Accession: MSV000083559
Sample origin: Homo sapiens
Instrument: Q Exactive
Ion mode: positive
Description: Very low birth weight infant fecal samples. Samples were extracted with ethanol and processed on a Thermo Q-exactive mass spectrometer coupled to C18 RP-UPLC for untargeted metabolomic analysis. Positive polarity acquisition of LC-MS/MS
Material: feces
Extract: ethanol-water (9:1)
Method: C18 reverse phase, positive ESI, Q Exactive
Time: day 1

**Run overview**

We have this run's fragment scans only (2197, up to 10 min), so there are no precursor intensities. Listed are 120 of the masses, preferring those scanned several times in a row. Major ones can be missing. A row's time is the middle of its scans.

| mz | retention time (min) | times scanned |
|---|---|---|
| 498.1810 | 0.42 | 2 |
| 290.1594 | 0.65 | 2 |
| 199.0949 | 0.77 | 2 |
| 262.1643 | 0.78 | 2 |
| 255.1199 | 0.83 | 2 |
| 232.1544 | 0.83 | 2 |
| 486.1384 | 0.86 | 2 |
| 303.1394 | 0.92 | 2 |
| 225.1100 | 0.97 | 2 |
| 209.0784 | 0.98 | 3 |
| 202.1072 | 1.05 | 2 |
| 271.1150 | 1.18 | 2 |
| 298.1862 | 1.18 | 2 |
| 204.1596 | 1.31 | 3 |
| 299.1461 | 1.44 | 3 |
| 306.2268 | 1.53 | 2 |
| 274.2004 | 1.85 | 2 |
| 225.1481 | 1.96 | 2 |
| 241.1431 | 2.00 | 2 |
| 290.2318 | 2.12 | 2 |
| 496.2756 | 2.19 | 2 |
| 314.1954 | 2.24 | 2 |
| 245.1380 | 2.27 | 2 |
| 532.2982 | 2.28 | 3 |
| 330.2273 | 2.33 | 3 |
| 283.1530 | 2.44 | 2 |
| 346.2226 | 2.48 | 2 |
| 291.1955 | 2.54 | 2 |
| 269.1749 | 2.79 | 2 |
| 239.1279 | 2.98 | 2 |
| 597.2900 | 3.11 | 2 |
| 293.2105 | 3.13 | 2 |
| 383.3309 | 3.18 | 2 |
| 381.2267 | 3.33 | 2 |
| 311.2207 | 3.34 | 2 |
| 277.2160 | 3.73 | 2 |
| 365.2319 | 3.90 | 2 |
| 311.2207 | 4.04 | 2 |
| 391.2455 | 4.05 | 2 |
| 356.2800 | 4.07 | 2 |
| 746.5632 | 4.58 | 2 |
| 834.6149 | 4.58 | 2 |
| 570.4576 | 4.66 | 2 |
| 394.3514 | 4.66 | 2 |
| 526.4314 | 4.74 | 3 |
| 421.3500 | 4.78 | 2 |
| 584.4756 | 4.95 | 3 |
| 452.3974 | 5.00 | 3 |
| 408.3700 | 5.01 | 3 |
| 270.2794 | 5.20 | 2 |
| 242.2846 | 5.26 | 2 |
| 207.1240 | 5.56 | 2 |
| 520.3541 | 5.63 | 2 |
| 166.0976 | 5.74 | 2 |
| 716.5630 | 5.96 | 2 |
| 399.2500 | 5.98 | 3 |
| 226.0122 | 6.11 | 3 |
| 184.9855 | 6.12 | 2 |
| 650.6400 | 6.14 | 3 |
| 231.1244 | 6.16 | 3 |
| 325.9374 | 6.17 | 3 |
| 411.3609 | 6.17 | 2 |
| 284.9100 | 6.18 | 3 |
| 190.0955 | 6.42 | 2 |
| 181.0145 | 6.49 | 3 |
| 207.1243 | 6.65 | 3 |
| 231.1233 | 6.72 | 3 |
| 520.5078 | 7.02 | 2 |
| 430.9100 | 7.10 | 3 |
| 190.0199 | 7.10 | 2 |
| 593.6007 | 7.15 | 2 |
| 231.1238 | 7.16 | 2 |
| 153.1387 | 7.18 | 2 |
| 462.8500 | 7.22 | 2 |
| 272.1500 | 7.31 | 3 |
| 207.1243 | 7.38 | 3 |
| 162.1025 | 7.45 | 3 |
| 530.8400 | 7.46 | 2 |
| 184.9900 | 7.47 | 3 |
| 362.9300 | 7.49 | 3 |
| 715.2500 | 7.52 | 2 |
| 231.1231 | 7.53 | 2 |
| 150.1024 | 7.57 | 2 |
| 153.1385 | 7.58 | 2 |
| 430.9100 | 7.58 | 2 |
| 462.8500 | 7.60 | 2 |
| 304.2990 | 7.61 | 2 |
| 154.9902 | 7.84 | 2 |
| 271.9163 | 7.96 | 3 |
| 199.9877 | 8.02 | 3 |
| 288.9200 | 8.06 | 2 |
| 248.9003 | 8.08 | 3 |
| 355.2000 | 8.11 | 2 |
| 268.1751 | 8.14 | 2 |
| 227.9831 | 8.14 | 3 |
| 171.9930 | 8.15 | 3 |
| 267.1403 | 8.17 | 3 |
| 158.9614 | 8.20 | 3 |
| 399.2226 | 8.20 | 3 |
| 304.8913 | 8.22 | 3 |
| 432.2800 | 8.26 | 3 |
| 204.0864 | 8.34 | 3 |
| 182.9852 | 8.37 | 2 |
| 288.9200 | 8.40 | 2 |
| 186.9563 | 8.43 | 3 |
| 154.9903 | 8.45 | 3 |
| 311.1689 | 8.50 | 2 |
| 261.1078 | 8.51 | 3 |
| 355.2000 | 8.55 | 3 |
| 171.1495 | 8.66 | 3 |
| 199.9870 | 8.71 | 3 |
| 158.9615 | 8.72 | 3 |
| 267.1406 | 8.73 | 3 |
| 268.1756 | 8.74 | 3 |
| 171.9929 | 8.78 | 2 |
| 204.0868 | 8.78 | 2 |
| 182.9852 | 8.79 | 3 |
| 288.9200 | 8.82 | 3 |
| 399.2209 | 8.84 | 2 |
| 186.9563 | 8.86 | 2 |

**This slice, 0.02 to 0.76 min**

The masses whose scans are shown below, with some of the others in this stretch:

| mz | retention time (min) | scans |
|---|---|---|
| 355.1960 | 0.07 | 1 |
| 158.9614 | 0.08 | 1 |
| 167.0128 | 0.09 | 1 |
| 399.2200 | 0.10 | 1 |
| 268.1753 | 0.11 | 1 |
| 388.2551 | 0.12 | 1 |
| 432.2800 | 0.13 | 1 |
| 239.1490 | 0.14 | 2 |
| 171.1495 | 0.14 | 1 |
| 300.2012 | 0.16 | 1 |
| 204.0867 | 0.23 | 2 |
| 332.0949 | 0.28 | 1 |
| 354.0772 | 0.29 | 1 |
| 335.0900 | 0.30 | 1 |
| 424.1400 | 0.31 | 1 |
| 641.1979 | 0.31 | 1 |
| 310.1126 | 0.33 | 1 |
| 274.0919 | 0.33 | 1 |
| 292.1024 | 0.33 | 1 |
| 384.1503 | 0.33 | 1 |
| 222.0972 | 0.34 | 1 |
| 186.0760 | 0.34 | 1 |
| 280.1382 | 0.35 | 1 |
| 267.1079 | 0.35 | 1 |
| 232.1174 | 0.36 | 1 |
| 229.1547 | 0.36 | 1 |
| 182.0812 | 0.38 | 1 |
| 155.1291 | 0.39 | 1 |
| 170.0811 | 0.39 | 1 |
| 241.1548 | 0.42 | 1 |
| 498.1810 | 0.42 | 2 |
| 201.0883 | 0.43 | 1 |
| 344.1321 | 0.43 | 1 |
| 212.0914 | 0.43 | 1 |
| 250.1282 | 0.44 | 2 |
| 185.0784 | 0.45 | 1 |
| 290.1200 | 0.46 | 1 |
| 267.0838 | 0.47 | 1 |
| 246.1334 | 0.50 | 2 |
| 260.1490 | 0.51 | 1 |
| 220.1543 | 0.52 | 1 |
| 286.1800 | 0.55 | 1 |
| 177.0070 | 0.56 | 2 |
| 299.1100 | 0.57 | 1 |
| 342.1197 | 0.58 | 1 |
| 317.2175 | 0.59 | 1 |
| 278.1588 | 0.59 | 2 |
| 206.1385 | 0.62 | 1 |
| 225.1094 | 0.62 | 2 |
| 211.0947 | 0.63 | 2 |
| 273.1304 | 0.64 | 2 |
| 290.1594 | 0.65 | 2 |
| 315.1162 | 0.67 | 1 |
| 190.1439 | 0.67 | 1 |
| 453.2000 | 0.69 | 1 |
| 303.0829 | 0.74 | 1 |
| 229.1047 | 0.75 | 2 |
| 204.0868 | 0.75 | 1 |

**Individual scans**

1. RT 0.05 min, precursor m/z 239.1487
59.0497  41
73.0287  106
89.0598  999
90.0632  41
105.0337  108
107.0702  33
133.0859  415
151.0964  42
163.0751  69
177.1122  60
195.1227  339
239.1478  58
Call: The ion is C10H23O6+. Possibly formed in the source.
Peak assignments: 59.0497: C3H7O+ | 73.0287: C3H5O2+ | 89.0598: C4H9O2+ | 105.0337: C7H5O+ | 133.0859: C6H13O3+ | 151.0964: C6H15O4+ loss of C4H8O2 | 177.1122: C8H17O4+ loss of C2H6O2 | 195.1227: C8H19O5+ loss of C2H4O | 239.1478: C10H23O6+ (precursor)

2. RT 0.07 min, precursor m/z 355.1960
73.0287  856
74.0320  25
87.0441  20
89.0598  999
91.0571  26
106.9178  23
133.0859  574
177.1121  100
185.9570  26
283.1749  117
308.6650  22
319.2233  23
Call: C15H31O9+; most likely C15H30O9 as [M+H]+. No structure assigned.
Candidates for C15H30O9 [M+H]+, with the chance of each: O=COCCOCCOCCOCCOCCOCCOCCO (in silico) 22% | none of these 78%
Peak assignments: 73.0287: C3H5O2+ | 89.0598: C4H9O2+ | 133.0859: C6H13O3+ | 177.1121: C8H17O4+ | 283.1749: C12H27O7+ loss of C3H4O2

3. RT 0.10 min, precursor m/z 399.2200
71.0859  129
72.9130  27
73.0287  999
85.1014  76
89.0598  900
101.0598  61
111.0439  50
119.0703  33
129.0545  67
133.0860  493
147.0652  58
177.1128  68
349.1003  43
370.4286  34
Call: C17H35O10+; most likely C17H34O10 as [M+H]+. No structure assigned.
Candidates for C17H34O10 [M+H]+, with the chance of each: O=COCCOCCOCCOCCOCCOCCOCCOCCO (in silico) 17% | O=C(O)CCOCCOCCOCCOCCOCCOCCOCCO 15% | none of these 68%
Peak assignments: 71.0859: C5H11+ | 73.0287: C3H5O2+ | 85.1014: C6H13+ | 89.0598: C4H9O2+ | 101.0598: C5H9O2+ | 111.0439: C6H7O2+ | 129.0545: C6H9O3+ | 133.0860: C6H13O3+ | 147.0652: C6H11O4+ | 177.1128: C8H17O4+

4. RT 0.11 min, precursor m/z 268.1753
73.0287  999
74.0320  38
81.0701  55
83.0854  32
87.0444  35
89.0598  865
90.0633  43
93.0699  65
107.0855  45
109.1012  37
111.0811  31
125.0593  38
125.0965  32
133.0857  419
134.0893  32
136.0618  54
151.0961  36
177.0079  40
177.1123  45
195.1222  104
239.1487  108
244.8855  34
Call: C11H26NO6+; most likely C11H22O6 as [M+NH4]+. No structure assigned.
Candidates for C11H22O6 [M+NH4]+, with the chance of each: CCOCCOCCOCCOCCOC=O (in silico) 10% | 3-[2-[2-[2-(2-hydroxyethoxy)ethoxy]ethoxy]ethoxy]propanal, O=CCCOCCOCCOCCOCCO 9% | 2-[2-[2-[2-(oxiran-2-ylmethoxy)ethoxy]ethoxy]ethoxy]ethanol, OCCOCCOCCOCCOCC1CO1 4% | none of these 77%
Peak assignments: 73.0287: C3H5O2+ | 81.0701: C6H9+ | 89.0598: C4H9O2+ | 93.0699: C7H9+ | 107.0855: C8H11+ | 133.0857: C6H13O3+ | 177.1123: C8H17O4+ loss of C3H9NO2 | 195.1222: C8H19O5+ loss of C3H7NO | 239.1487: C10H23O6+ loss of CH3N

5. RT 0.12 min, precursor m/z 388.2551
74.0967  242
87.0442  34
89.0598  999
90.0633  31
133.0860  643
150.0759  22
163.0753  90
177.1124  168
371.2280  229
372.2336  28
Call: The ion is C16H38NO9+.
Peak assignments: 89.0598: C4H9O2+ | 133.0860: C6H13O3+ | 163.0753: C10H11O2+ | 177.1124: C8H17O4+ | 371.2280: C16H35O9+ loss of NH3

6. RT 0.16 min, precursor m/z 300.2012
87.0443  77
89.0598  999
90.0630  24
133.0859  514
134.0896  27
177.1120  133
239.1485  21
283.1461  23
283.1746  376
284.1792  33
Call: C12H26O7, seen as [M+NH4]+; assigned to Hexaethylene glycol, OCCOCCOCCOCCOCCOCCO.
Candidates for C12H26O7 [M+NH4]+, with the chance of each: Hexaethylene glycol, OCCOCCOCCOCCOCCOCCO 94% | none of these 6%
Peak assignments: 87.0443: C4H7O2+ | 89.0598: C4H9O2+ (piece *CCOCCO) | 133.0859: C6H13O3+ (piece *CCOCCOCCO) | 283.1746: C12H27O7+ loss of NH3

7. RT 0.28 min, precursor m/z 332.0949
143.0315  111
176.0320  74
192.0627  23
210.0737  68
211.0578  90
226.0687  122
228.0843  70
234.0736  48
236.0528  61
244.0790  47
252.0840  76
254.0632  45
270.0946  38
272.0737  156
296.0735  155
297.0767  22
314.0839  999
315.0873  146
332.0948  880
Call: [M+Na]+ of N-acetylneuraminate (C11H19NO9); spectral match. CC(O)=NC1C(O)CC(O)(C(=O)O)OC1C(O)C(O)CO Stereochemistry is not determined.
Peak assignments: 143.0315: C4H8NaO4+ | 192.0627: C8H11NNaO3+ | 210.0737: C8H13NNaO4+ | 211.0578: C8H12NaO5+ | 226.0687: C8H13NNaO5+ | 228.0843: C8H15NNaO5+ | 244.0790: C8H15NNaO6+ loss of C3H4O3 | 252.0840: C10H15NNaO5+ loss of CH4O4 | 254.0632: C9H13NNaO6+ loss of C2H6O3 | 270.0946: C10H17NNaO6+ loss of CH2O3 | 272.0737: C9H15NNaO7+ loss of C2H4O2 | 314.0839: C11H17NNaO8+ loss of H2O | 332.0948: C11H19NNaO9+ (precursor)

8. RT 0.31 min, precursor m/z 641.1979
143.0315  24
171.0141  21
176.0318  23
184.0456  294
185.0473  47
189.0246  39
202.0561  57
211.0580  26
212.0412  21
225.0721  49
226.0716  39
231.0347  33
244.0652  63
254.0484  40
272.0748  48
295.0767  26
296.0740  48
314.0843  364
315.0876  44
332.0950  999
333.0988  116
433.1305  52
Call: Elutes with scan 7, and together they fit one molecule, C11H19NO9, as [M+Na]+ there and [2M+Na]+ here. [2M+Na]+ of C11H19NO9; a weak lead is N-acetylneuraminate, CC(=O)NC1C(O)CC(O)(C(=O)O)OC1C(O)C(O)CO or something close to it. Another ion of the same compound would help confirm this.
Peak assignments: 184.0456: C4H10NO7+ | 202.0561: C4H12NO8+ | 244.0652: C6H14NO9+ | 254.0484: C5H13NNaO9+ | 296.0740: C11H15NNaO7+ | 314.0843: C11H17NNaO8+ | 332.0950: C11H19NNaO9+

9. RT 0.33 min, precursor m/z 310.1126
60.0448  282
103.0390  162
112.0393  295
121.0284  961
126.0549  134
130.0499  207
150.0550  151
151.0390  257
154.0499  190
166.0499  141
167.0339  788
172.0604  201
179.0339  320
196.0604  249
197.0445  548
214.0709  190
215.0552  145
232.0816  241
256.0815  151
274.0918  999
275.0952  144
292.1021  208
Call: Comes out with scan 7, and together they fit one molecule, C11H19NO9, as [M+Na]+ there and [M+H]+ here. Level 2: N-acetylneuraminate | C11H19NO9 | [M+H]+ | OC(=O)C1(O)CC(O)C(N=C(C)O)C(C(O)C(O)CO)O1 Could also be Aceneuramic acid (CC(=O)NC(C(O)CC(=O)C(=O)O)C(O)C(O)C(O)CO).
Peak assignments: 60.0448: C2H6NO+ | 103.0390: C4H7O3+ | 112.0393: C5H6NO2+ | 121.0284: C7H5O2+ | 126.0549: C6H8NO2+ | 130.0499: C5H8NO3+ | 150.0550: C8H8NO2+ | 151.0390: C8H7O3+ | 154.0499: C7H8NO3+ | 166.0499: C8H8NO3+ | 167.0339: C8H7O4+ | 172.0604: C7H10NO4+ | 179.0339: C9H7O4+ | 196.0604: C9H10NO4+ | 197.0445: C9H9O5+ | 214.0709: C9H12NO5+ | 215.0552: C9H11O6+ | 232.0816: C9H14NO6+ loss of C2H6O3 | 256.0815: C11H14NO6+ loss of 3 H2O | 274.0918: C11H16NO7+ loss of 2 H2O | 292.1021: C11H18NO8+ loss of H2O

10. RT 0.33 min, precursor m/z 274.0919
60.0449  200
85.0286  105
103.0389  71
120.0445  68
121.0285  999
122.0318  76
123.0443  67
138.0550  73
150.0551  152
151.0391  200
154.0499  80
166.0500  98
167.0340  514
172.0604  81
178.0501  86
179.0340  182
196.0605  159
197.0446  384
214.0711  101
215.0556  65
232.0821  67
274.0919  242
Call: The ion is C11H16NO7+.
Peak assignments: 60.0449: C2H6NO+ | 85.0286: C4H5O2+ | 103.0389: C4H7O3+ | 120.0445: C7H6NO+ | 121.0285: C7H5O2+ | 123.0443: C7H7O2+ | 138.0550: C7H8NO2+ | 150.0551: C8H8NO2+ | 151.0391: C8H7O3+ | 154.0499: C7H8NO3+ | 166.0500: C8H8NO3+ | 167.0340: C8H7O4+ | 172.0604: C7H10NO4+ | 178.0501: C9H8NO3+ | 179.0340: C9H7O4+ | 196.0605: C9H10NO4+ loss of C2H6O3 | 197.0446: C9H9O5+ loss of C2H7NO2 | 214.0711: C9H12NO5+ loss of C2H4O2 | 215.0556: C9H11O6+ loss of C2H5NO | 232.0821: C9H14NO6+ loss of C2H2O | 274.0919: C11H16NO7+ (precursor)

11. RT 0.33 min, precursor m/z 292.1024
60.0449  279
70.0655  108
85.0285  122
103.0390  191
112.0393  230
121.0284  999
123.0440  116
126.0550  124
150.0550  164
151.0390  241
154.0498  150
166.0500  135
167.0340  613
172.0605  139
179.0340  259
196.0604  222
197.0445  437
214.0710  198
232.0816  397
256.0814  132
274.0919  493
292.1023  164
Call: The ion is C11H18NO8+. Class: Organooxygen compounds.
Peak assignments: 60.0449: C2H6NO+ | 70.0655: C4H8N+ | 85.0285: C4H5O2+ | 103.0390: C4H7O3+ | 112.0393: C5H6NO2+ | 121.0284: C7H5O2+ | 123.0440: C7H7O2+ | 126.0550: C6H8NO2+ | 150.0550: C8H8NO2+ | 151.0390: C8H7O3+ | 154.0498: C7H8NO3+ | 166.0500: C8H8NO3+ | 167.0340: C8H7O4+ | 172.0605: C7H10NO4+ | 179.0340: C9H7O4+ | 196.0604: C9H10NO4+ | 197.0445: C9H9O5+ | 214.0710: C9H12NO5+ loss of C2H6O3 | 232.0816: C9H14NO6+ loss of C2H4O2 | 256.0814: C11H14NO6+ loss of 2 H2O | 274.0919: C11H16NO7+ loss of H2O | 292.1023: C11H18NO8+ (precursor)

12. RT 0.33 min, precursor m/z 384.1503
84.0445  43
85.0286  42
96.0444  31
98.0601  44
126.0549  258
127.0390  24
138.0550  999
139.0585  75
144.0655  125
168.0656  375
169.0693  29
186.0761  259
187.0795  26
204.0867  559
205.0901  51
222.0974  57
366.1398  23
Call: Gal.beta.1-4GlcNAc, CC(=O)NC1C(O)OC(CO)C(OC2OC(CO)C(O)C(O)C2O)C1O or a close isomer (C14H25NO11, [M+H]+). Class: Organooxygen compounds.
Candidates for C14H25NO11 [M+H]+, with the chance of each: Gal.beta.1-4GlcNAc, CC(=O)NC1C(O)OC(CO)C(OC2OC(CO)C(O)C(O)C2O)C1O 28% | Glycan Lacto-N-biose, CC(=O)NC1C(O)OC(CO)C(O)C1OC1OC(CO)C(O)C(O)C1O 14% | beta-Galp-(1->6)-GlcNAcp, CC(=O)NC1C(O)OC(COC2OC(CO)C(O)C(O)C2O)C(O)C1O 7% | beta-GalpNAc-(1->2)-Galp, CC(=O)NC1C(OC2C(O)OC(CO)C(O)C2O)OC(CO)C(O)C1O 3% | none of these 48%
Peak assignments: 84.0445: C4H6NO+ | 85.0286: C4H5O2+ | 98.0601: C5H8NO+ | 126.0549: C6H8NO2+ | 138.0550: C7H8NO2+ | 144.0655: C6H10NO3+ | 168.0656: C8H10NO3+ | 186.0761: C8H12NO4+ | 204.0867: C8H14NO5+ | 222.0974: C8H16NO6+

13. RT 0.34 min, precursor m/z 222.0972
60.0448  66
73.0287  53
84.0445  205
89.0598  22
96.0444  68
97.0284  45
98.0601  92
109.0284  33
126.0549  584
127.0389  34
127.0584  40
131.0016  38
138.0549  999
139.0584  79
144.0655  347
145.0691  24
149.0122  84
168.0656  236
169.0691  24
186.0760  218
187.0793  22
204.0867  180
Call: [M+H]+, C8H15NO6, CC(=O)NC1C(O)OC(CO)C(O)C1O, N-acetylglucosamine [level 2] Could also be N-Acetyl-D-Mannosamine (CC(O)=NC(C=O)C(O)C(O)C(O)CO).
Peak assignments: 60.0448: C2H6NO+ | 84.0445: C4H6NO+ | 96.0444: C5H6NO+ | 97.0284: C5H5O2+ | 98.0601: C5H8NO+ | 109.0284: C6H5O2+ | 126.0549: C6H8NO2+ | 127.0389: C6H7O3+ | 138.0549: C7H8NO2+ | 144.0655: C6H10NO3+ loss of C2H6O3 | 168.0656: C8H10NO3+ loss of 3 H2O | 186.0760: C8H12NO4+ loss of 2 H2O | 204.0867: C8H14NO5+ loss of H2O

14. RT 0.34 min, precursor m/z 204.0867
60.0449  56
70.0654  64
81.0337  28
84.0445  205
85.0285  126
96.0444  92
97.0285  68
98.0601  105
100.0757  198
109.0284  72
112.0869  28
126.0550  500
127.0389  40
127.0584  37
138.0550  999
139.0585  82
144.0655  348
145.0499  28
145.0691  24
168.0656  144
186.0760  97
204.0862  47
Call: The ion is C8H14NO5+. Class: Organooxygen compounds.
Peak assignments: 60.0449: C2H6NO+ | 70.0654: C4H8N+ | 84.0445: C4H6NO+ | 85.0285: C4H5O2+ | 96.0444: C5H6NO+ | 97.0285: C5H5O2+ | 98.0601: C5H8NO+ | 100.0757: C5H10NO+ | 109.0284: C6H5O2+ | 126.0550: C6H8NO2+ loss of C2H6O3 | 138.0550: C7H8NO2+ | 144.0655: C6H10NO3+ loss of C2H4O2 | 168.0656: C8H10NO3+ loss of 2 H2O | 186.0760: C8H12NO4+ loss of H2O | 204.0862: C8H14NO5+ (precursor)

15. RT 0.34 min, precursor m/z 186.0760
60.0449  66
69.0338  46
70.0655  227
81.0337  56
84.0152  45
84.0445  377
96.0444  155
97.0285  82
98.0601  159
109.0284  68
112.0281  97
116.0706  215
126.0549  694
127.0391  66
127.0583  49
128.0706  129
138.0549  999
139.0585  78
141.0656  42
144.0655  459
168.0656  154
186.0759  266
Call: Appears at about the same time as scan 13, and the two masses fit one molecule, C8H15NO6, as [M+H]+ there and [M+H-2H2O]+ here. That would make the ion C8H12NO4+.
Peak assignments: 60.0449: C2H6NO+ | 69.0338: C4H5O+ | 70.0655: C4H8N+ | 81.0337: C5H5O+ | 84.0445: C4H6NO+ | 96.0444: C5H6NO+ loss of C3H6O3 | 97.0285: C5H5O2+ loss of C3H7NO2 | 98.0601: C5H8NO+ loss of C3H4O3 | 109.0284: C6H5O2+ loss of C2H7NO2 | 116.0706: C5H10NO2+ loss of C3H2O2 | 126.0549: C6H8NO2+ loss of C2H4O2 | 127.0391: C6H7O3+ loss of C2H5NO | 128.0706: C6H10NO2+ loss of C2H2O2 | 138.0549: C7H8NO2+ loss of CH4O2 | 144.0655: C6H10NO3+ loss of C2H2O | 168.0656: C8H10NO3+ loss of H2O | 186.0759: C8H12NO4+ (precursor)

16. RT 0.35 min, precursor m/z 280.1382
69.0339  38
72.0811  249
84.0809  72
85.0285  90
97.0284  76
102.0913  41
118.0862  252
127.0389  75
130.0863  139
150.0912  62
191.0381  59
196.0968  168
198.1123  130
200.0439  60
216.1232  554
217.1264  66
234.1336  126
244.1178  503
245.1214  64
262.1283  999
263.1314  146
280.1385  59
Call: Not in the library, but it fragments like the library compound (CC(C)CC(NC(C=O)C(O)C(O)C(O)CO)C(=O)O) offset by -14.0157 = -CH2. Likely C11H21NO7, observed as [M+H]+. The link is tentative.
Peak assignments: 72.0811: C4H10N+ | 85.0285: C4H5O2+ | 97.0284: C5H5O2+ | 118.0862: C5H12NO2+ | 127.0389: C6H7O3+ | 150.0912: C9H12NO+ | 196.0968: C10H14NO3+ | 198.1123: C10H16NO3+ | 216.1232: C10H18NO4+ loss of CH2O2 + H2O | 234.1336: C10H20NO5+ loss of CH2O2 | 244.1178: C11H18NO5+ loss of 2 H2O | 262.1283: C11H20NO6+ loss of H2O | 280.1385: C11H22NO7+ (precursor)

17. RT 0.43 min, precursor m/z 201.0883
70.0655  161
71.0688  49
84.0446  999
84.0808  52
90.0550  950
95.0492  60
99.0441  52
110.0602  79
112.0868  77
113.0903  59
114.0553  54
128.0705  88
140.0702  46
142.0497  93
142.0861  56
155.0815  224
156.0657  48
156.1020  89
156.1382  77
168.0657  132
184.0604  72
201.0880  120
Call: The ion is C8H13N2O4+.
Peak assignments: 70.0655: C4H8N+ | 84.0446: C4H6NO+ | 84.0808: C5H10N+ | 90.0550: C3H8NO2+ | 95.0492: C6H7O+ | 99.0441: C5H7O2+ | 110.0602: C6H8NO+ loss of C2H5NO3 | 114.0553: C5H8NO2+ loss of C3H5NO2 | 128.0705: C6H10NO2+ loss of C2H3NO2 | 140.0702: C7H10NO2+ loss of CH3NO2 | 142.0497: C6H8NO3+ loss of C2H5NO | 142.0861: C7H12NO2+ loss of CHNO2 | 155.0815: C7H11N2O2+ loss of CH2O2 | 156.0657: C7H10NO3+ loss of CH3NO | 184.0604: C8H10NO4+ loss of NH3 | 201.0880: C8H13N2O4+ (precursor)

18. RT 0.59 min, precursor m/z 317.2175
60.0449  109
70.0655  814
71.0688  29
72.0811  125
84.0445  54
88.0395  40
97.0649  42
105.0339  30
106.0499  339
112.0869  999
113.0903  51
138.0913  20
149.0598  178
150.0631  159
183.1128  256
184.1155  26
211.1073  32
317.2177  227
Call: Small ions: 106.0499 C3H8NO3+, 84.0445 C4H6NO+, 72.0811 C4H10N+, 70.0655 C4H8N+, 60.0449 C2H6NO+. Often a marker: 70.0655 (proline immonium); isomers are possible. Candidate ion formulas, none certain: C14H29N4O4+, score 0.14.

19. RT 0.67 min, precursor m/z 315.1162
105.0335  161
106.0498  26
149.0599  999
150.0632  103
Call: Tentative composition C11H20N2NaO7+. Another ion of the same compound would help confirm this.
Peak assignments: 105.0335: C7H5O+ | 149.0599: C9H9O2+

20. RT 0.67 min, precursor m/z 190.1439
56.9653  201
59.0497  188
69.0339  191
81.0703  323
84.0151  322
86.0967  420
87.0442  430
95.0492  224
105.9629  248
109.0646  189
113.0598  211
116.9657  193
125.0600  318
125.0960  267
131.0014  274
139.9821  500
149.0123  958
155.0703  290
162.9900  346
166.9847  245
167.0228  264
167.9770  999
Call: Tentative composition C9H20NO3+. Some main peaks are unassigned, so the spectrum may be mixed.

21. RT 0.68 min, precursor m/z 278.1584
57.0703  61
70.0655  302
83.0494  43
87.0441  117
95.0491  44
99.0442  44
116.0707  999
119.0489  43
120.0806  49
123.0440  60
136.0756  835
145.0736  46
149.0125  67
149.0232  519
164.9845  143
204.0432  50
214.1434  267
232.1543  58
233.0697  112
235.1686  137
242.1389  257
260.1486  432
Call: C12H24NO6+; most likely C12H23NO6 as [M+H]+. No structure assigned.
Peak assignments: 57.0703: C4H9+ | 70.0655: C4H8N+ | 83.0494: C5H7O+ | 87.0441: C4H7O2+ | 95.0491: C6H7O+ | 99.0442: C5H7O2+ | 116.0707: C5H10NO2+ | 119.0489: C8H7O+ | 120.0806: C8H10N+ | 123.0440: C7H7O2+ | 136.0756: C8H10NO+ | 149.0232: C8H5O3+ | 214.1434: C11H20NO3+ loss of CH2O2 + H2O | 232.1543: C11H22NO4+ loss of CH2O2 | 242.1389: C12H20NO4+ loss of 2 H2O | 260.1486: C12H22NO5+ loss of H2O

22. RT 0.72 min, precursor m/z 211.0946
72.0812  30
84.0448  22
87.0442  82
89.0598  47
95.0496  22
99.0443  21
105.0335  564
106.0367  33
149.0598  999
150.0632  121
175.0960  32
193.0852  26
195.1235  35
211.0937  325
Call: The ion is C9H16NaO4+. Another ion of the same compound would help confirm this.

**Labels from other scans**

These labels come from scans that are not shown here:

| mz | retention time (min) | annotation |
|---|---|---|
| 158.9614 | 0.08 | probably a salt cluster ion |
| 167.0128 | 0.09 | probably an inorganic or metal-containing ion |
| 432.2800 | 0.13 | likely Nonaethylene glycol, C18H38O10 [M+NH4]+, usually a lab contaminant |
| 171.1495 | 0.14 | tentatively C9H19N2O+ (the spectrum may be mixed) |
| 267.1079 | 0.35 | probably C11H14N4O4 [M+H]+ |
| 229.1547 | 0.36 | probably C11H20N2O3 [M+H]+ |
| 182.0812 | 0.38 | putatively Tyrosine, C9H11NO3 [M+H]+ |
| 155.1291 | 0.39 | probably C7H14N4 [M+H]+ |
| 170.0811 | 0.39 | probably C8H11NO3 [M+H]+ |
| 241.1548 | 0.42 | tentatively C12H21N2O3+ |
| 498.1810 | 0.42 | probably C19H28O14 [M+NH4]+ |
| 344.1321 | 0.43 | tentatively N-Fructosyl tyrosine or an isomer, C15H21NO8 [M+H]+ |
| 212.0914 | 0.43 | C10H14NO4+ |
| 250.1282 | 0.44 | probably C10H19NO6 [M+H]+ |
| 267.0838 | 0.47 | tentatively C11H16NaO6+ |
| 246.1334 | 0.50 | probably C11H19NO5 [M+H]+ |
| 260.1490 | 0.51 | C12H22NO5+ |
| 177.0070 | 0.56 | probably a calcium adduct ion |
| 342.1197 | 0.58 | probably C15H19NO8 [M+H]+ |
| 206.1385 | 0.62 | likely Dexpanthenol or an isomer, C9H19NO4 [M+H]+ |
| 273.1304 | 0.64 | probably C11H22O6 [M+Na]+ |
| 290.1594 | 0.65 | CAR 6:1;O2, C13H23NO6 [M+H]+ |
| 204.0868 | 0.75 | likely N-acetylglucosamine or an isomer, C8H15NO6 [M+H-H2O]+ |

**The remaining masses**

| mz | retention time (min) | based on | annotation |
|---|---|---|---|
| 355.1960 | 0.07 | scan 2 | probably C15H30O9 [M+H]+ |
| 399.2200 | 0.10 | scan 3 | probably C17H34O10 [M+H]+ |
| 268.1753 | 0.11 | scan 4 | probably C11H22O6 [M+NH4]+ |
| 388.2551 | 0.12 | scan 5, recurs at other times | C16H38NO9+ (perhaps background, or a peak's tail) |
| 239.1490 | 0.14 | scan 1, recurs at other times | C10H23O6+ (perhaps background, or a peak's tail) |
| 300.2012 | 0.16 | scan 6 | Hexaethylene glycol, C12H26O7 [M+NH4]+, usually a lab contaminant |
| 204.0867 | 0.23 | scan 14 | C8H14NO5+ |
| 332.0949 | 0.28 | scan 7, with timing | probably [M+Na]+ of the molecule that gives 310.1126 (putatively N-acetylneuraminate or an isomer) |
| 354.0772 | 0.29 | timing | probably [M+2Na-H]+ of the molecule that gives 310.1126 (putatively N-acetylneuraminate or an isomer) |
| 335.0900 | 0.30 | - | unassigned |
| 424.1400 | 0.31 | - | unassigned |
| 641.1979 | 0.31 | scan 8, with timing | probably [2M+Na]+ of the molecule that gives 310.1126 (putatively N-acetylneuraminate or an isomer) |
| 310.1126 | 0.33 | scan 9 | putatively N-acetylneuraminate or an isomer, C11H19NO9 [M+H]+ |
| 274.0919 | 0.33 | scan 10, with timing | probably [M+H-2H2O]+ of the molecule that gives 310.1126 (putatively N-acetylneuraminate or an isomer) |
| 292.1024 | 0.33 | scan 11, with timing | probably [M+H-H2O]+ of the molecule that gives 310.1126 (putatively N-acetylneuraminate or an isomer) |
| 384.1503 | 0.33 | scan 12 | Gal.beta.1-4GlcNAc or an isomer, C14H25NO11 [M+H]+ |
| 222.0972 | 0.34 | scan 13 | putatively N-acetylglucosamine or an isomer, C8H15NO6 [M+H]+ |
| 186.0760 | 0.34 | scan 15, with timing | probably [M+H-2H2O]+ of the molecule that gives 222.0972 (putatively N-acetylglucosamine or an isomer) |
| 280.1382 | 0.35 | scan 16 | probably C11H21NO7 [M+H]+ |
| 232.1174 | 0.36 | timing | probably [M+H-H2O]+ of the molecule that gives 250.1282 (C10H19NO6) |
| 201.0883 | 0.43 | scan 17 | C8H13N2O4+ |
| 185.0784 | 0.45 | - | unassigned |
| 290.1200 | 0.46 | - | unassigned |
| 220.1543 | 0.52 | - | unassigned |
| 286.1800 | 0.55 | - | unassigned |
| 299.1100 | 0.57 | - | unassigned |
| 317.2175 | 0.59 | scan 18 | unassigned |
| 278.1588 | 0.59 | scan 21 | probably C12H23NO6 [M+H]+ |
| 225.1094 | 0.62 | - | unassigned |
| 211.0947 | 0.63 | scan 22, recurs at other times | probably C9H16NaO4+ (perhaps background, or a peak's tail) |
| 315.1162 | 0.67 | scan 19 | tentatively C11H20N2NaO7+ |
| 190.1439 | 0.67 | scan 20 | tentatively C9H20NO3+ (the spectrum may be mixed) |
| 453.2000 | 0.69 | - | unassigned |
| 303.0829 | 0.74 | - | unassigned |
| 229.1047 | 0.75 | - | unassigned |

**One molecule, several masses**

- At 0.33 min, 6 masses probably come from one molecule, putatively N-acetylneuraminate or an isomer (C11H19NO9): 310.1126 [M+H]+, 332.0949 [M+Na]+, 292.1024 [M+H-H2O]+, 274.0919 [M+H-2H2O]+, 354.0772 [M+2Na-H]+ and 641.1979 [2M+Na]+.
- At 0.34 min, 2 masses probably come from one molecule, putatively N-acetylglucosamine or an isomer (C8H15NO6): 222.0972 [M+H]+ and 186.0760 [M+H-2H2O]+.
- At 0.44 min, 2 masses probably come from one molecule, C10H19NO6: 250.1282 [M+H]+ and 232.1174 [M+H-H2O]+.